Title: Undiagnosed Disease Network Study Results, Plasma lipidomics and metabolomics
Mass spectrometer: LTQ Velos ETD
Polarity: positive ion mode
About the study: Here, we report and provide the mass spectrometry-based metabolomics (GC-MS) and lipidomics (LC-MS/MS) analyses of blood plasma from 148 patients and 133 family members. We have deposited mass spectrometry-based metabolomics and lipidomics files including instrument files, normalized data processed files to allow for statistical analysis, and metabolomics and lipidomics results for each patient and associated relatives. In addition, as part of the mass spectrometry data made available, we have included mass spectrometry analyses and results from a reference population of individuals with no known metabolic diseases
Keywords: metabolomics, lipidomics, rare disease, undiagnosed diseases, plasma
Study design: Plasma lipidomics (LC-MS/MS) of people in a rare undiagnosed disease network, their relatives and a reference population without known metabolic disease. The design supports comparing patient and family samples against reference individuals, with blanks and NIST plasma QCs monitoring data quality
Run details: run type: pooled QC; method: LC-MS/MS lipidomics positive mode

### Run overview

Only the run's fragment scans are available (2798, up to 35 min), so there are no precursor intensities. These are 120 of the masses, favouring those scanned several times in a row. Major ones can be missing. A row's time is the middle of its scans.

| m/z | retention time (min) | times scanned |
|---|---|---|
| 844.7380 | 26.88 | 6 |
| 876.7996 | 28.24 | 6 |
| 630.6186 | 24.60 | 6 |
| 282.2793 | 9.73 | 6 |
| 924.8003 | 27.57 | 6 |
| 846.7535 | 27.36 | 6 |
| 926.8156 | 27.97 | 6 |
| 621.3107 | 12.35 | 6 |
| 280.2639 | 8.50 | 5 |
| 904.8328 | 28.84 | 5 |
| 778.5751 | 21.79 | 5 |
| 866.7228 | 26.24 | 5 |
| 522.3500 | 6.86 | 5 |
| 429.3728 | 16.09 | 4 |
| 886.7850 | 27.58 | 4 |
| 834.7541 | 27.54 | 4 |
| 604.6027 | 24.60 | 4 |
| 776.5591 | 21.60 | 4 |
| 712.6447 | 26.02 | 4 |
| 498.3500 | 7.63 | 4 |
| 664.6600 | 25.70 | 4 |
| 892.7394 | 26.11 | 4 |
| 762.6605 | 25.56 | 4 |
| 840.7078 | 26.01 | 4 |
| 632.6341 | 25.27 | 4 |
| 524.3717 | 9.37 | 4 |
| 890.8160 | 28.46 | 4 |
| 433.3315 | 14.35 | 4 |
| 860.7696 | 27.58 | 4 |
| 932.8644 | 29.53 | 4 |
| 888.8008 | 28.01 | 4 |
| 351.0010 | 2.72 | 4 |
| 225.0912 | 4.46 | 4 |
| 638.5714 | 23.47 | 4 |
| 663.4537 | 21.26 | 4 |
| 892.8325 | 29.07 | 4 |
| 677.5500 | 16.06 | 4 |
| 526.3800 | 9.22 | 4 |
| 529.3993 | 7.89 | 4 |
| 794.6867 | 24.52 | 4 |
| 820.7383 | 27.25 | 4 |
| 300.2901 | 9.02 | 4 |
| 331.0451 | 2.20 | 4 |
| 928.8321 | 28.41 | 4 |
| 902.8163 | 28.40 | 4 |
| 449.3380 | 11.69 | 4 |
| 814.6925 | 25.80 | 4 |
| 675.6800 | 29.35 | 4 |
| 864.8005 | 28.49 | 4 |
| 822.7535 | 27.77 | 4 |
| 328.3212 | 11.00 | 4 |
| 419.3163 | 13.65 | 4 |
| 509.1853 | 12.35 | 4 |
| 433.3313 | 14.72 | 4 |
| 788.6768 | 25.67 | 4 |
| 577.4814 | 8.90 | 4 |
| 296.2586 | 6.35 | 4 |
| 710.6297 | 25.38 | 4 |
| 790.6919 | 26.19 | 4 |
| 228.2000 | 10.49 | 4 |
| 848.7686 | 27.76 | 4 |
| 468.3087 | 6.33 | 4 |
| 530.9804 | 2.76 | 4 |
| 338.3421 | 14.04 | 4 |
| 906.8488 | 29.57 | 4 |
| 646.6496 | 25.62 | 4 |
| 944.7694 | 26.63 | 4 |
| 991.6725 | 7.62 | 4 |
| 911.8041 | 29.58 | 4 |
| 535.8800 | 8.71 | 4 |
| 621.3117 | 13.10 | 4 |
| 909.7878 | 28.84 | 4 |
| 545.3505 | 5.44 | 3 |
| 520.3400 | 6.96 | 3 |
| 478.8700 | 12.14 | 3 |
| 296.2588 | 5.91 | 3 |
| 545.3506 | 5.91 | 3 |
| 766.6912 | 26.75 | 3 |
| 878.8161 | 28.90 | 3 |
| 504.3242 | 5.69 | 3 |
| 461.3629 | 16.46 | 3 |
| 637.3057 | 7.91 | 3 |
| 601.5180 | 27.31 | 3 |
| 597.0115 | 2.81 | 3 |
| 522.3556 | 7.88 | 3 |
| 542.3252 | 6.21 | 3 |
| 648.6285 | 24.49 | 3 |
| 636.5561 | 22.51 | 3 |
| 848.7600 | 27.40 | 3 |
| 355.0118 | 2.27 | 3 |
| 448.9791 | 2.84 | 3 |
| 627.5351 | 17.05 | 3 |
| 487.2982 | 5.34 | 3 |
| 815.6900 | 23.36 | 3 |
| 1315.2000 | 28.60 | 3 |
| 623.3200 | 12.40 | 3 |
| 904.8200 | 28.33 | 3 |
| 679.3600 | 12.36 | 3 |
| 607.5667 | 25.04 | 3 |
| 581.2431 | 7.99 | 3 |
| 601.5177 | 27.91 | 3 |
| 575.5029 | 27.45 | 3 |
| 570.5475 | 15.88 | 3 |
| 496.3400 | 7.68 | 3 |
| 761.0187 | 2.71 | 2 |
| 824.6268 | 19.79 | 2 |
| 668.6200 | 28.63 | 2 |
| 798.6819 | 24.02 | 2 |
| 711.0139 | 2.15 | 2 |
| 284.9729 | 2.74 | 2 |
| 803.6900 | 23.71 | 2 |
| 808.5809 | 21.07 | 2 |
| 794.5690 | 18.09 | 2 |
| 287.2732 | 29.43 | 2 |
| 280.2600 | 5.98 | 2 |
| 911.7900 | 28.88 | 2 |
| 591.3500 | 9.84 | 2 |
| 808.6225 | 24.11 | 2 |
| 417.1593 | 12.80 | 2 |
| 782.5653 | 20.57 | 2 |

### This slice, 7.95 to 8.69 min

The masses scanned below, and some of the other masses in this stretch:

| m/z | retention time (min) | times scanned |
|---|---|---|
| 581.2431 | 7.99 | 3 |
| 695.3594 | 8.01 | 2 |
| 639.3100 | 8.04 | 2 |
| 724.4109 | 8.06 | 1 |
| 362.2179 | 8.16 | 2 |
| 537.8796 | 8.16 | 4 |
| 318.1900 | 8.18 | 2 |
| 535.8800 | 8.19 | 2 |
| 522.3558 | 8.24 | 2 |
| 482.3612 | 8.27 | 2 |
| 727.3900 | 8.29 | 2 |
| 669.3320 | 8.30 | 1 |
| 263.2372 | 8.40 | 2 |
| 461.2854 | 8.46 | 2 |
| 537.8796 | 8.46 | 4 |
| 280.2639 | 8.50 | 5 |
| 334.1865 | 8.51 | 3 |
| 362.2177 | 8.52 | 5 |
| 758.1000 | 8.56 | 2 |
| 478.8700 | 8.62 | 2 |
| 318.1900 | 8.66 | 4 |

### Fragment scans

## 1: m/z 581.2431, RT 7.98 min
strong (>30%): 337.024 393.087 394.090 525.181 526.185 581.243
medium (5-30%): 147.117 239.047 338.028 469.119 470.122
Losses from the precursor: C4H8 to 525.181. Low-mass fragments fit 147.117 C11H15+. No confident formula. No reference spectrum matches.

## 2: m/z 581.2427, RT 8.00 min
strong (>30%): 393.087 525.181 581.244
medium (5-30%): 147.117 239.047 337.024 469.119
Losses from the precursor: C4H8 to 525.181. Low-mass fragments fit 147.117 C11H15+. Candidate ion formulas, none certain: C29H43O8P2+, score 0.16. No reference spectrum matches.

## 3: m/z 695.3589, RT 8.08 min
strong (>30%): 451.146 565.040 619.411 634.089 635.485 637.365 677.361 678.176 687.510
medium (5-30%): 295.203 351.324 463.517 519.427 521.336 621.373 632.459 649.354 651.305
Best ion formula, uncertain: C35H57N2O8P2+. Another ion of the same compound would help confirm this.

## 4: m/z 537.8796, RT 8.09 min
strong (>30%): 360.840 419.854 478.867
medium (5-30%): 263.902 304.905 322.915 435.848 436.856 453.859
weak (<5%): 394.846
Reads as inorganic or metal-containing ion. Estimated probability 0.80.

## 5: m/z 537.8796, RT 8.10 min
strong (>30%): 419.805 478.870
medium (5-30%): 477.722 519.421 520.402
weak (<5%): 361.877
Reads as inorganic or metal-containing ion. Estimated probability 0.65.

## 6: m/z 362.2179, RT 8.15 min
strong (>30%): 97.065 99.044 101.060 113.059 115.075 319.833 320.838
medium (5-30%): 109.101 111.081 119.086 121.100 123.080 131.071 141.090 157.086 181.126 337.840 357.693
Likely formula C17H28O7 ([M+NH4]+, ion C17H32NO7+). A better scan would help confirm this. Estimated probability 0.74.
Peak assignments:
- 97.065 = C6H9O+
- 99.044 = C5H7O2+
- 101.060 = C5H9O2+
- 109.101 = C8H13+
- 111.081 = C7H11O+
- 113.059 = C6H9O2+
- 115.075 = C6H11O2+
- 119.086 = C9H11+
- 123.080 = C8H11O+
- 131.071 = C6H11O3+
- 141.090 = C8H13O2+
- 157.086 = C8H13O3+

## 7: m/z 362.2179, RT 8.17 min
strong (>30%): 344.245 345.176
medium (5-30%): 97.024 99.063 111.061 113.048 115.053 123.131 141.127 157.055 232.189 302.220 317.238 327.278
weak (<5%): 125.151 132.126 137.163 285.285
Best ion formula, uncertain: C17H32NO7+. A better scan would help confirm this.

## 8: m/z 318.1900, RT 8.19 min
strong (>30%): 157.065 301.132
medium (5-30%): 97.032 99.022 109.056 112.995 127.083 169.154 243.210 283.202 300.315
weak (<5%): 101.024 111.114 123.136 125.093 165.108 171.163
Composition C15H28NO6+; not identified further. A better scan would help confirm this. Much of the strong signal is not assigned to this ion.

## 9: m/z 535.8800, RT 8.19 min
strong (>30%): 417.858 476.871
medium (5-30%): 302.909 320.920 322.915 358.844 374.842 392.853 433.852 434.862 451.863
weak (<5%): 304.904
Reads as inorganic or metal-containing ion. Estimated probability 0.80.

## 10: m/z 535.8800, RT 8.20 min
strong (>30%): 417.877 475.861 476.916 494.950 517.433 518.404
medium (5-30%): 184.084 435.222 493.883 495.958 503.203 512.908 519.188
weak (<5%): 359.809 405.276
Reads as inorganic or metal-containing ion. A better scan would help confirm this. Estimated probability 0.78.

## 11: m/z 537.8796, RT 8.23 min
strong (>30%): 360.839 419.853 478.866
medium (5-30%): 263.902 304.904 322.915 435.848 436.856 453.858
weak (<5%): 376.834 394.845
Reads as inorganic or metal-containing ion. Estimated probability 0.80.

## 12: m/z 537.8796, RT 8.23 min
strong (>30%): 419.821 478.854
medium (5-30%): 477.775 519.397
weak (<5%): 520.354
Reads as inorganic or metal-containing ion. A better scan would help confirm this. Estimated probability 0.78.

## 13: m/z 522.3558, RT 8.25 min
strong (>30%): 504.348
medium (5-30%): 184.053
Composition C26H53NO7P+; not identified further. A better scan would help confirm this.

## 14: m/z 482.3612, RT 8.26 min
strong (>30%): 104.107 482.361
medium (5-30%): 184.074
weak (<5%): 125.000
Probably LPC O-16:0, C24H52NO6P, as [M+H]+. Estimated probability 0.84.
Peak assignments:
- 104.107 = C5H14NO+
- 125.000 = C2H6O4P+
- 184.074 = C5H15NO4P+
- 482.361 = precursor

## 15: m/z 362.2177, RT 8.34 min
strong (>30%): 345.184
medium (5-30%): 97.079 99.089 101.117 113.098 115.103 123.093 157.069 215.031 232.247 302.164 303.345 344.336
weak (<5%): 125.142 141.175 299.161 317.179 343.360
Best ion formula, uncertain: C17H32NO7+. A better scan would help confirm this.

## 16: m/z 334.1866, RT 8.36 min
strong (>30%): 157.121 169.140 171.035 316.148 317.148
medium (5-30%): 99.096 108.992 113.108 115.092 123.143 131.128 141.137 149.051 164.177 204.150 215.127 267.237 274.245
Low-mass fragments fit 131.128 C5H15N4+, 113.108 C6H13N2+. No confident formula. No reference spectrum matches.

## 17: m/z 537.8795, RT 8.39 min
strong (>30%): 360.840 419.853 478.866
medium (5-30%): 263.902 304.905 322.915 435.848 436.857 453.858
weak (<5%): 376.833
Reads as inorganic or metal-containing ion. Estimated probability 0.80.

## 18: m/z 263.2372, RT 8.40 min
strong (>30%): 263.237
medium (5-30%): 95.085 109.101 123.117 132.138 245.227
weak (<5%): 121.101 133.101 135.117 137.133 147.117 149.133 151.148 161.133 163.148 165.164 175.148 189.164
Composition C18H31O+; not identified further. Estimated probability 1.00.
Peak assignments:
- 95.085 = C7H11+
- 109.101 = C8H13+
- 121.101 = C9H13+
- 123.117 = C9H15+
- 133.101 = C10H13+
- 135.117 = C10H15+
- 137.133 = C10H17+
- 147.117 = C11H15+
- 149.133 = C11H17+
- 151.148 = C11H19+
- 161.133 = C12H17+
- 163.148 = C12H19+
- 165.164 = C12H21+
- 175.148 = C13H19+
- 189.164 = C14H21+
- 245.227 = C18H29+
- 263.237 = precursor

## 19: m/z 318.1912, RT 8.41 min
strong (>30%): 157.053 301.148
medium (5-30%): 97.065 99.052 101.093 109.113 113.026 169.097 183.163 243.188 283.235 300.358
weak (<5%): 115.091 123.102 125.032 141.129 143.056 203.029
Best ion formula, uncertain: C15H28NO6+. A better scan would help confirm this.

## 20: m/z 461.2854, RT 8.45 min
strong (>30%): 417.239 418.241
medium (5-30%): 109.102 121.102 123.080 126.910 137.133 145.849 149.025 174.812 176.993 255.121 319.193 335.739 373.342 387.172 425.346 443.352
Low-mass fragments fit 137.133 C10H17+, 121.102 C9H13+, 109.102 C8H13+. No confident formula. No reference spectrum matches.

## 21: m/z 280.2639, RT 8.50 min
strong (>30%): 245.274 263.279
Composition C18H34NO+; not identified further. A better scan would help confirm this. Much of the strong signal is not assigned to this ion.

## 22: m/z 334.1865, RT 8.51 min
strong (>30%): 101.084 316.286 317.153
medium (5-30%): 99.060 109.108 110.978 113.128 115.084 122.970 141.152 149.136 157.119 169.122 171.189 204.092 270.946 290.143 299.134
Low-mass fragments fit 169.122 C10H17O2+. No confident formula. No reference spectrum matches.

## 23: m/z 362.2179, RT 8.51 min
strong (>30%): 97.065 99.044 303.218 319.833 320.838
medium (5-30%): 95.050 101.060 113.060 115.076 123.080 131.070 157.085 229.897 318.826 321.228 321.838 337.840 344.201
Likely formula C17H28O7 ([M+NH4]+, ion C17H32NO7+). A better scan would help confirm this. Estimated probability 0.75.
Peak assignments:
- 95.050 = C6H7O+
- 97.065 = C6H9O+
- 99.044 = C5H7O2+
- 101.060 = C5H9O2+
- 113.060 = C6H9O2+
- 115.076 = C6H11O2+
- 123.080 = C8H11O+
- 131.070 = C6H11O3+
- 303.218 = C16H31O5+

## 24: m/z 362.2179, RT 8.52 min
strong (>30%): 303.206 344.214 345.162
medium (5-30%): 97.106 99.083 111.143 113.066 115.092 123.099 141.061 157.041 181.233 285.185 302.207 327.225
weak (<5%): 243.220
Best ion formula, uncertain: C17H32NO7+. A better scan would help confirm this.

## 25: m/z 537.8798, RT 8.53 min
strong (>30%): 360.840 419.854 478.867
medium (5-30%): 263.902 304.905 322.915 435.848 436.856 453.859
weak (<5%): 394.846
Reads as inorganic or metal-containing ion. Estimated probability 0.80.

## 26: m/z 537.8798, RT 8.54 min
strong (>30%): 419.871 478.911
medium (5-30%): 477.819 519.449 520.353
Reads as inorganic or metal-containing ion. A better scan would help confirm this. Estimated probability 0.78.

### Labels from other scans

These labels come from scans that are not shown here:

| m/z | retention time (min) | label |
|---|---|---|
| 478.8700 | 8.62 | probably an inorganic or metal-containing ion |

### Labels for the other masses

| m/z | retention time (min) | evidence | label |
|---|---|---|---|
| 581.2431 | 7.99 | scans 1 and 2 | no label |
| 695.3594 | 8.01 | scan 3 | tentatively C35H57N2O8P2+ |
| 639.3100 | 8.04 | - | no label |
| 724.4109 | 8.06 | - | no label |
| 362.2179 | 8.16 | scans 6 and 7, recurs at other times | probably C17H28O7 [M+NH4]+ (perhaps background, or a peak's tail) |
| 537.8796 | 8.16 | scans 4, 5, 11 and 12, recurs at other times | probably an inorganic or metal-containing ion (perhaps background, or a peak's tail) |
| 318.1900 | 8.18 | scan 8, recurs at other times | probably C15H28NO6+ (the spectrum may be mixed) (perhaps background, or a peak's tail) |
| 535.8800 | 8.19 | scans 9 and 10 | probably an inorganic or metal-containing ion |
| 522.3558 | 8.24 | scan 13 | probably C26H53NO7P+ |
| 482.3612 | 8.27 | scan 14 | likely LPC O-16:0, C24H52NO6P [M+H]+ |
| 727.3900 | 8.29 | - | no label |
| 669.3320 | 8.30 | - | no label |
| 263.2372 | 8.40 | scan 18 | C18H31O+ |
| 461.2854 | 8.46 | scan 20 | no label |
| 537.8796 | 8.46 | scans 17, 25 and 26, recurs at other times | probably an inorganic or metal-containing ion (perhaps background, or a peak's tail) |
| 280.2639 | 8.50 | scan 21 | probably C18H34NO+ (the spectrum may be mixed) |
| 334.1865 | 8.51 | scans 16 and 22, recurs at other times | no label (perhaps background, or a peak's tail) |
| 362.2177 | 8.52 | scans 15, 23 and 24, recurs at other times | probably C17H28O7 [M+NH4]+ (perhaps background, or a peak's tail) |
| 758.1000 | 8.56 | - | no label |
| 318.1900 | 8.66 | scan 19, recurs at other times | tentatively C15H28NO6+ (perhaps background, or a peak's tail) |